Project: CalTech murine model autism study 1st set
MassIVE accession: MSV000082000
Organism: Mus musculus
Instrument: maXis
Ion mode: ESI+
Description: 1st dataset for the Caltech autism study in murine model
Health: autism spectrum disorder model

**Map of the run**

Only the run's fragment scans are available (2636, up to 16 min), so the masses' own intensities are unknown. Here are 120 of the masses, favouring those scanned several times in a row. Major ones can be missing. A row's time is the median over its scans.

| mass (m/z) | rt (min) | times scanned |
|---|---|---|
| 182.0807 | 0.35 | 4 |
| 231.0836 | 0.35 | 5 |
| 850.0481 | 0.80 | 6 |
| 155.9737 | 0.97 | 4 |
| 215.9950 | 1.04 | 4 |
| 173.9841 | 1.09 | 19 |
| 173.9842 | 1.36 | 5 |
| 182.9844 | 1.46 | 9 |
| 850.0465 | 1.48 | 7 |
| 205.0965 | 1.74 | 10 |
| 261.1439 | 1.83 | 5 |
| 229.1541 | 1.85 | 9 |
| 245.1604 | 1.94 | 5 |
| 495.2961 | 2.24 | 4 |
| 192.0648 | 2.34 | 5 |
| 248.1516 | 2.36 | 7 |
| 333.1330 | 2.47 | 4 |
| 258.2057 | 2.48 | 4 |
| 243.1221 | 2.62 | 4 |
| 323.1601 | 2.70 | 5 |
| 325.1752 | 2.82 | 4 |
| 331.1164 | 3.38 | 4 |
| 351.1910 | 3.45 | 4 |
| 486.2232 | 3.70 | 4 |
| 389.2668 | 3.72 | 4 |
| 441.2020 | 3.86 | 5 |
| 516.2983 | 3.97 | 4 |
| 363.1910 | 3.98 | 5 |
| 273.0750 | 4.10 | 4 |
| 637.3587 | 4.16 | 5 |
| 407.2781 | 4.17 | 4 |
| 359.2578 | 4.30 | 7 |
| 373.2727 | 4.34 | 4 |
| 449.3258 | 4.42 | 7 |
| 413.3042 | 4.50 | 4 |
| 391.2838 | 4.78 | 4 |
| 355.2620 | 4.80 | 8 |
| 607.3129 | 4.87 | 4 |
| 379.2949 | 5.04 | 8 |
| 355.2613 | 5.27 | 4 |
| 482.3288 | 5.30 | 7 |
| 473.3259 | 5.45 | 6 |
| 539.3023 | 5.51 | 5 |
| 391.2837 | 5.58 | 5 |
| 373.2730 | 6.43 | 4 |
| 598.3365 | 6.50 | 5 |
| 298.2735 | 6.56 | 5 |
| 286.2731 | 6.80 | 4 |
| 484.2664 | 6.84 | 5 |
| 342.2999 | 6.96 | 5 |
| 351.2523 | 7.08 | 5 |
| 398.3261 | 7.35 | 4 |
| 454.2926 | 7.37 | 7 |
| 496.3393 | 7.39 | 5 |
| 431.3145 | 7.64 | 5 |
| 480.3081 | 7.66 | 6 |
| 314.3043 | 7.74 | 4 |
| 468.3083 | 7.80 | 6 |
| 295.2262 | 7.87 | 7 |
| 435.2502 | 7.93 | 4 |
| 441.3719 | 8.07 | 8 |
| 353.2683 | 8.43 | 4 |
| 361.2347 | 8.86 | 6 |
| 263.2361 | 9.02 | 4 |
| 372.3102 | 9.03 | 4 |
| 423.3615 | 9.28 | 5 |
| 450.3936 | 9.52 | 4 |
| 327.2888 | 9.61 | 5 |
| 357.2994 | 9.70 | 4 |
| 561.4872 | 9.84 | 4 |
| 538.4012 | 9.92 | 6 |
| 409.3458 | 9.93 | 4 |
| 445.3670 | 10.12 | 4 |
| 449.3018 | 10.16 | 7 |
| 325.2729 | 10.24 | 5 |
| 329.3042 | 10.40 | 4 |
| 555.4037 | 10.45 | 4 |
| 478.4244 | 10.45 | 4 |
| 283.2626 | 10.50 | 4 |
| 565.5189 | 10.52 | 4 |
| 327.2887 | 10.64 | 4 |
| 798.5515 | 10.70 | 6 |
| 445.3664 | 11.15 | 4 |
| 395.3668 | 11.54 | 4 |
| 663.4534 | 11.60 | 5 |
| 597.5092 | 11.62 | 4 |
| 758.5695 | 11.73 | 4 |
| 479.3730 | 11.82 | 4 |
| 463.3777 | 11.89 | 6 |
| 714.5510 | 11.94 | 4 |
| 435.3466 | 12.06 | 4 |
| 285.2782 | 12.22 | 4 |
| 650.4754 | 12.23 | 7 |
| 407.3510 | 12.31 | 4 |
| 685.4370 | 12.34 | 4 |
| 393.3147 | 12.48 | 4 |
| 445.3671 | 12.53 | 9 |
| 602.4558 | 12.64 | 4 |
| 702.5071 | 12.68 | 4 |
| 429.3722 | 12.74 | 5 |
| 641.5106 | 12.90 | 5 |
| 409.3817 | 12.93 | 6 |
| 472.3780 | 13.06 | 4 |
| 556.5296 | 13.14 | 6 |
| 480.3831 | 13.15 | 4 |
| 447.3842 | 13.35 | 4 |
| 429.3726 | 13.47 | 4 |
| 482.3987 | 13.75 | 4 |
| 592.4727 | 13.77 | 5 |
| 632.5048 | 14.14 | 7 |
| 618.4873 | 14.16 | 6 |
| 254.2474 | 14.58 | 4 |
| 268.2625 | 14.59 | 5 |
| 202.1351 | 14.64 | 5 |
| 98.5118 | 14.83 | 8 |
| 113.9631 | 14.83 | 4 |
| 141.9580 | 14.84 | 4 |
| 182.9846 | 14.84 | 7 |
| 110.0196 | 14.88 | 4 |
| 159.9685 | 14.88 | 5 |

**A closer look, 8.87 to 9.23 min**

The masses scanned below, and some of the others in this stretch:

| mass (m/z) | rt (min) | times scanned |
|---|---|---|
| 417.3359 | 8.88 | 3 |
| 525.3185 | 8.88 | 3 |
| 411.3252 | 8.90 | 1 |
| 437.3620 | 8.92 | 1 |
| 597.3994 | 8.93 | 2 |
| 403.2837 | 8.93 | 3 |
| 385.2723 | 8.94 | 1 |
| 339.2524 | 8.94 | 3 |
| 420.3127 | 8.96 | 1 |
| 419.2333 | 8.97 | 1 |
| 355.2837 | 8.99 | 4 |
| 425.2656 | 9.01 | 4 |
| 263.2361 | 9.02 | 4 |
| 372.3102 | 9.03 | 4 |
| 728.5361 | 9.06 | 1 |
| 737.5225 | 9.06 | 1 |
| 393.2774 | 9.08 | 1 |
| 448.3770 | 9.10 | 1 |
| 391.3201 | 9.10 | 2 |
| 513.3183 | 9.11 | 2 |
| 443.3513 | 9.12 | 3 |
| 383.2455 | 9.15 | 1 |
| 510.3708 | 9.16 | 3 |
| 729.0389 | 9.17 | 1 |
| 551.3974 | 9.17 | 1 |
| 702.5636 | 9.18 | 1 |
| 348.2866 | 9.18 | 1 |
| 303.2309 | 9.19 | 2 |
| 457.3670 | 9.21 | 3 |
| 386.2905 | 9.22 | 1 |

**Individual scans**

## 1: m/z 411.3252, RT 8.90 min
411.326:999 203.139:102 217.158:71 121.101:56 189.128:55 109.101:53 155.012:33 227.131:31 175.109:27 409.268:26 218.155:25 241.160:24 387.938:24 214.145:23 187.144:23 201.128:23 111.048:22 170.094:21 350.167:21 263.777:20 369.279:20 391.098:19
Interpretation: Best ion formula, uncertain: C28H43O2+.

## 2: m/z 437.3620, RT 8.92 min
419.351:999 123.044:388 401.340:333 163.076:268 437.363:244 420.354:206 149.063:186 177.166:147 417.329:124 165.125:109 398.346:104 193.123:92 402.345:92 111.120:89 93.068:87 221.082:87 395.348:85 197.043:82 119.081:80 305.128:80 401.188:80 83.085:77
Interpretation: The ion is C27H49O4+.
Fragment ions: 83.085: C6H11+ | 123.044: C7H7O2+ | 401.340: C27H45O2+ loss of 2 H2O | 419.351: C27H47O3+ loss of H2O | 437.363: C27H49O4+ (precursor)

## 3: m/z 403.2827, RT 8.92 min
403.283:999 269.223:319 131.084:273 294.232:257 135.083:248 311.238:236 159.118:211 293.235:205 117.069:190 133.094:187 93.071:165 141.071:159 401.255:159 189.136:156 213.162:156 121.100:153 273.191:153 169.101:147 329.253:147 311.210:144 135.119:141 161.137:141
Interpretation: Best ion formula, uncertain: C25H39O4+.

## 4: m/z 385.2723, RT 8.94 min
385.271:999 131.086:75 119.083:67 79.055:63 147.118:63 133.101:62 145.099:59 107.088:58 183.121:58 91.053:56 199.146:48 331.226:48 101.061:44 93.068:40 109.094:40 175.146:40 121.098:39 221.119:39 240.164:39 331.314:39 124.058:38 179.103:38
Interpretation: Best ion formula, uncertain: C25H37O3+. This scan alone may not settle the call.

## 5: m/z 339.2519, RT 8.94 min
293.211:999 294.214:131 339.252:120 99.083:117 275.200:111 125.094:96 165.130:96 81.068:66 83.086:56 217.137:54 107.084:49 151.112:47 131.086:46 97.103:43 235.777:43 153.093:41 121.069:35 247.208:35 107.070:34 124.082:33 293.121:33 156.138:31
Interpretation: Likely formula C20H34O4 ([M+H]+, ion C20H35O4+).
Fragment ions: 107.084: C8H11+ | 275.200: C18H27O2+ | 293.211: C18H29O3+ loss of C2H6O | 339.252: C20H35O4+ (precursor)

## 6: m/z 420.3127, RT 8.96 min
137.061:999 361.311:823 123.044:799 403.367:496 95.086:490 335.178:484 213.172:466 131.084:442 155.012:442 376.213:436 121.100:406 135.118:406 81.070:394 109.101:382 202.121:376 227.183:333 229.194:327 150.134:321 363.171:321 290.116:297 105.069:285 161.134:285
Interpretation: By mass alone: 123.044 C7H7O2+, 109.101 C8H13+, 105.069 C8H9+, 95.086 C7H11+, 81.070 C6H9+.

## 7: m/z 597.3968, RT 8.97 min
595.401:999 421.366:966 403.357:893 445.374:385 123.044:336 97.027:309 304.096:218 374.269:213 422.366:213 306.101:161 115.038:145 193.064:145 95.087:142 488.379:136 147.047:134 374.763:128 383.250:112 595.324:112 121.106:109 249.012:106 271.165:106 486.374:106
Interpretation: Precursor loses C6H8O6 to 421.366. By mass alone: 123.044 C7H7O2+.

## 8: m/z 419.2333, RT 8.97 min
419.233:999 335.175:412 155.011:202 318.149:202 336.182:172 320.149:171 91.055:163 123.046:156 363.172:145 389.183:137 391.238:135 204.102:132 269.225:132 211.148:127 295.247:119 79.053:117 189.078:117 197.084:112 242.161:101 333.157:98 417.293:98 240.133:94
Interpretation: Precursor loses CO to 391.238.

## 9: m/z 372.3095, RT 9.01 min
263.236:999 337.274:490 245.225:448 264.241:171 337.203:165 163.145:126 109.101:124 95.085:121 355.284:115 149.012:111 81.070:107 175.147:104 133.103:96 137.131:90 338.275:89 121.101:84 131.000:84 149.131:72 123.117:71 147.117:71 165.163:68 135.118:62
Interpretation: Likely formula C21H38O4 ([M+NH4]+, ion C21H42NO4+).
Fragment ions: 81.070: C6H9+ | 95.085: C7H11+ | 109.101: C8H13+ | 121.101: C9H13+ | 123.117: C9H15+ | 147.117: C11H15+ | 149.131: C11H17+ | 165.163: C12H21+ | 175.147: C13H19+ | 245.225: C18H29+ | 263.236: C18H31O+ | 337.274: C21H37O3+ loss of H2O + NH3 | 355.284: C21H39O4+ loss of NH3

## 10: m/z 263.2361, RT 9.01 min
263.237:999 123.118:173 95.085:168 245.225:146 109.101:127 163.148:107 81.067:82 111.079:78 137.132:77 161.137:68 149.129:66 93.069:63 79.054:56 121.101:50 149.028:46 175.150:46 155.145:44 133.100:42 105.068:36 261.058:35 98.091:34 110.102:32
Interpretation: The ion is C18H31O+. Possibly formed in the source.

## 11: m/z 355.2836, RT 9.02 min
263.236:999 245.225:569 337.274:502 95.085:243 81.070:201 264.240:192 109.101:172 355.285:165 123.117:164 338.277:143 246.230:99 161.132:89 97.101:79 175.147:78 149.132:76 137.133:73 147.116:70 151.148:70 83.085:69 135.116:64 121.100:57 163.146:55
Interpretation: Elutes with scan 9, and the two masses fit one molecule, C21H38O4, as [M+NH4]+ there and [M+H]+ here. [M+H]+ of MG 18:2, C21H38O4; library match, given at the level the spectrum supports.
Fragment ions: 81.070: C6H9+ | 83.085: C6H11+ | 95.085: C7H11+ | 97.101: C7H13+ | 109.101: C8H13+ | 123.117: C9H15+ | 135.116: C10H15+ | 147.116: C11H15+ | 149.132: C11H17+ | 151.148: C11H19+ | 161.132: C12H17+ | 175.147: C13H19+ | 245.225: C18H29+ | 263.236: C18H31O+ loss of C3H8O3 | 337.274: C21H37O3+ loss of H2O | 355.285: C21H39O4+ (precursor)

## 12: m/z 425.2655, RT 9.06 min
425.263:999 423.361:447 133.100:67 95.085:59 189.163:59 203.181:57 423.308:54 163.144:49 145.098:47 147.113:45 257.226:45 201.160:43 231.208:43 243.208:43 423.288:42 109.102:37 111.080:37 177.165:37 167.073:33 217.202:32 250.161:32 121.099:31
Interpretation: Best ion formula, uncertain: C25H38NaO4+.

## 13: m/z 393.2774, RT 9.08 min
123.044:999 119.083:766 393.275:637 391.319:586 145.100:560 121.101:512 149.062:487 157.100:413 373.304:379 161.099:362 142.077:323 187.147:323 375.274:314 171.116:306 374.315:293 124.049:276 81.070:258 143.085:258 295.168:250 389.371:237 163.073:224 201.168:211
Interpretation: Best ion formula, uncertain: C27H37O2+. This scan alone may not settle the call. Much of the strong signal is not assigned to this ion.

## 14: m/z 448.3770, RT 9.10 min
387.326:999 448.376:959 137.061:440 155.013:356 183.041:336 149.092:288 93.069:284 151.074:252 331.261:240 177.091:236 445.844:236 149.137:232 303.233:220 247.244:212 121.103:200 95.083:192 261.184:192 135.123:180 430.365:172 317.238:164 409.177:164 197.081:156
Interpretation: Best ion formula, uncertain: C28H50NO3+.

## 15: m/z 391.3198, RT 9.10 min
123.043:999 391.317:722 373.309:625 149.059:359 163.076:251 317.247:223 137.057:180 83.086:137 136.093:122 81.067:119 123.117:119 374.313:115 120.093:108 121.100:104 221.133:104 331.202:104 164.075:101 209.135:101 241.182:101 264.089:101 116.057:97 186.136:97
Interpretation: Precursor loses H2O to 373.309.

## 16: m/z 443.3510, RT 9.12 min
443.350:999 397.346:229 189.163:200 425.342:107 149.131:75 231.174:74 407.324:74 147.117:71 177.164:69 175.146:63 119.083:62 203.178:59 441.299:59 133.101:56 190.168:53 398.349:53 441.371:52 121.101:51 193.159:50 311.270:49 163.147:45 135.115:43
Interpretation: Likely formula C29H46O3 ([M+H]+, ion C29H47O3+).
Fragment ions: 121.101: C9H13+ | 133.101: C10H13+ | 147.117: C11H15+ | 177.164: C13H21+ | 189.163: C14H21+ | 193.159: C13H21O+ | 203.178: C15H23+ | 231.174: C16H23O+ | 397.346: C28H45O+ loss of CH2O2 | 425.342: C29H45O2+ loss of H2O | 443.350: C29H47O3+ (precursor)

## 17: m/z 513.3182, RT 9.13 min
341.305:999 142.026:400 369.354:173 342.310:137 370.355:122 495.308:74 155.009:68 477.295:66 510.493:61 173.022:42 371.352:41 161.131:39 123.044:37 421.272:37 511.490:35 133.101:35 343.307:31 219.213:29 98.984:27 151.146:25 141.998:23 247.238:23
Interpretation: A weak lead: LPG 18:0, C24H49O9P, [M+H]+.
Fragment ions: 142.026: C6H6O4+• | 155.009: C3H8O5P+ | 341.305: C21H41O3+ | 371.352: C23H47O3+ | 477.295: C24H46O7P+ loss of 2 H2O | 495.308: C24H48O8P+ loss of H2O

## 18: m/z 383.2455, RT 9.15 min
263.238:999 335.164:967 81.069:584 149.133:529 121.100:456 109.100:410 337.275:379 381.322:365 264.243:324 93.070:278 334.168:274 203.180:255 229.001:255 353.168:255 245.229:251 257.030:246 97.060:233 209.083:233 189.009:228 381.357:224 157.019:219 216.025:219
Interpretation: By mass alone: 149.133 C11H17+, 93.070 C7H9+, 81.069 C6H9+.

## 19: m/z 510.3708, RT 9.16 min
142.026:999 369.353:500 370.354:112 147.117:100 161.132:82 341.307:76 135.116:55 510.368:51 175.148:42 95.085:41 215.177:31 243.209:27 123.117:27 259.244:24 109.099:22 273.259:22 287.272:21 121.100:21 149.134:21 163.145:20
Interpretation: Likely CC(C)CCCC(C)C1CCC2C3CC=C4CC(OP(=O)(O)OCCN)CCC4(C)C3CCC12C or a close isomer (C29H52NO4P, [M+H]+). Likely class: Steroids and steroid derivatives.
Candidates for C29H52NO4P [M+H]+, with the chance of each: CC(C)CCCC(C)C1CCC2C3CC=C4CC(OP(=O)(O)OCCN)CCC4(C)C3CCC12C (0.35) | something else (0.65)
Fragment ions: 95.085: C7H11+ | 135.116: C10H15+ | 142.026: C2H9NO4P+ | 147.117: C11H15+ | 161.132: C12H17+ | 175.148: C13H19+ | 510.368: C29H53NO4P+ (precursor)

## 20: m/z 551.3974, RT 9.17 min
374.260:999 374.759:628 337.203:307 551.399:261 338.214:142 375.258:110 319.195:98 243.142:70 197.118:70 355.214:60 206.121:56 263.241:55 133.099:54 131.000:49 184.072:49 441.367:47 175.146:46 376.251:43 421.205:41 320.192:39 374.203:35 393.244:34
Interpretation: Best ion formula, uncertain: C31H56N2O4P+. Another ion of the same compound would help confirm this.
Fragment ions: 184.072: C5H15NO4P+ | 355.214: C18H32N2O3P+ | 551.399: C31H56N2O4P+ (precursor)

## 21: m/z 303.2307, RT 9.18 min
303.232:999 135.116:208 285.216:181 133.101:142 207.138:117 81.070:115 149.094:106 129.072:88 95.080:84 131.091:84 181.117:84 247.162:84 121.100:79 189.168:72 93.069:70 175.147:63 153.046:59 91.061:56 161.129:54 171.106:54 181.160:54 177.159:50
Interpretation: The ion is C20H31O2+.

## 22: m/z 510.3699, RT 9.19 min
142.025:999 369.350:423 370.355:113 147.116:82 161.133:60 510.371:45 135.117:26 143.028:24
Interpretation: C29H52NO4P, [M+H]+: C(N)COP(=O)(O)OC1CCC2(C)C(=CCC3C2CCC2(C)C(C(C)CCCC(C)C)CCC32)C1 or an isomer (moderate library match).
Fragment ions: 135.117: C10H15+ | 142.025: C2H9NO4P+ | 147.116: C11H15+ | 161.133: C12H17+ | 369.350: C27H45+ | 510.371: C29H53NO4P+ (precursor)

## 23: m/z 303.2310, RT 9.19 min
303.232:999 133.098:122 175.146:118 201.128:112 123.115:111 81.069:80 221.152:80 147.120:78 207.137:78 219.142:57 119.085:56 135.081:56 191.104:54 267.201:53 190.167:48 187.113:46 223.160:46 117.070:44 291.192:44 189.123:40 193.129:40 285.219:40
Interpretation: The ion is C20H31O2+.

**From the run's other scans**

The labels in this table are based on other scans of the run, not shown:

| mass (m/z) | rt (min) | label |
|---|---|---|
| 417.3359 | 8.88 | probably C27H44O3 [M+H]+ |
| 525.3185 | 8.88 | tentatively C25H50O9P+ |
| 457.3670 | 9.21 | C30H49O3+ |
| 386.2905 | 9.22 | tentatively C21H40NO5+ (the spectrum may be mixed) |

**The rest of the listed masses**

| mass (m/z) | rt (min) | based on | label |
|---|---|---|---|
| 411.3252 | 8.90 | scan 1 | tentatively C28H43O2+ |
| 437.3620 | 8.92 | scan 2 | C27H49O4+ |
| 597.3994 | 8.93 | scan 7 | no label |
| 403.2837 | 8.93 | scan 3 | tentatively C25H39O4+ |
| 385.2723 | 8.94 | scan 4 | tentatively C25H37O3+ |
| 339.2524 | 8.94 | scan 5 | probably C20H34O4 [M+H]+ |
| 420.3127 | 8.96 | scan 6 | no label |
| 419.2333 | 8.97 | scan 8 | no label |
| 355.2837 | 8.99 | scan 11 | putatively MG 18:2, C21H38O4 [M+H]+ |
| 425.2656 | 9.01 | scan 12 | tentatively C25H38NaO4+ |
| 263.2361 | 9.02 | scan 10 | probably C18H31O+ |
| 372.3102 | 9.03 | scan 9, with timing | probably [M+NH4]+ of the molecule that gives 355.2837 (putatively MG 18:2) |
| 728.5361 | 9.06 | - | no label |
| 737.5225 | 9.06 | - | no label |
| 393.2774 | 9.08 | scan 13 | tentatively C27H37O2+ (the spectrum may be mixed) |
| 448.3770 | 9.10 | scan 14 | tentatively C28H50NO3+ |
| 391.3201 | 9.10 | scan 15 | no label |
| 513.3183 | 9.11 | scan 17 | tentatively LPG 18:0, C24H49O9P [M+H]+ |
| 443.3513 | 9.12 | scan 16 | probably C29H46O3 [M+H]+ |
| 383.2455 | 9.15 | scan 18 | no label |
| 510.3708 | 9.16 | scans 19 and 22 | likely CC(C)CCCC(C)C1CCC2C3CC=C4CC(OP(=O)(O)OCCN)CCC4(C)C3CCC12C or an isomer, C29H52NO4P [M+H]+ |
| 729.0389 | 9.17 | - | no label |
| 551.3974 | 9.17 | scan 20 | tentatively C31H56N2O4P+ |
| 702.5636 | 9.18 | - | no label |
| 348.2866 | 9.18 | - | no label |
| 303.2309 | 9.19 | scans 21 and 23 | probably C20H31O2+ |

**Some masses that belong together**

- At 8.99 min, 2 masses probably come from one molecule, putatively MG 18:2 (C21H38O4): 355.2837 [M+H]+ and 372.3102 [M+NH4]+.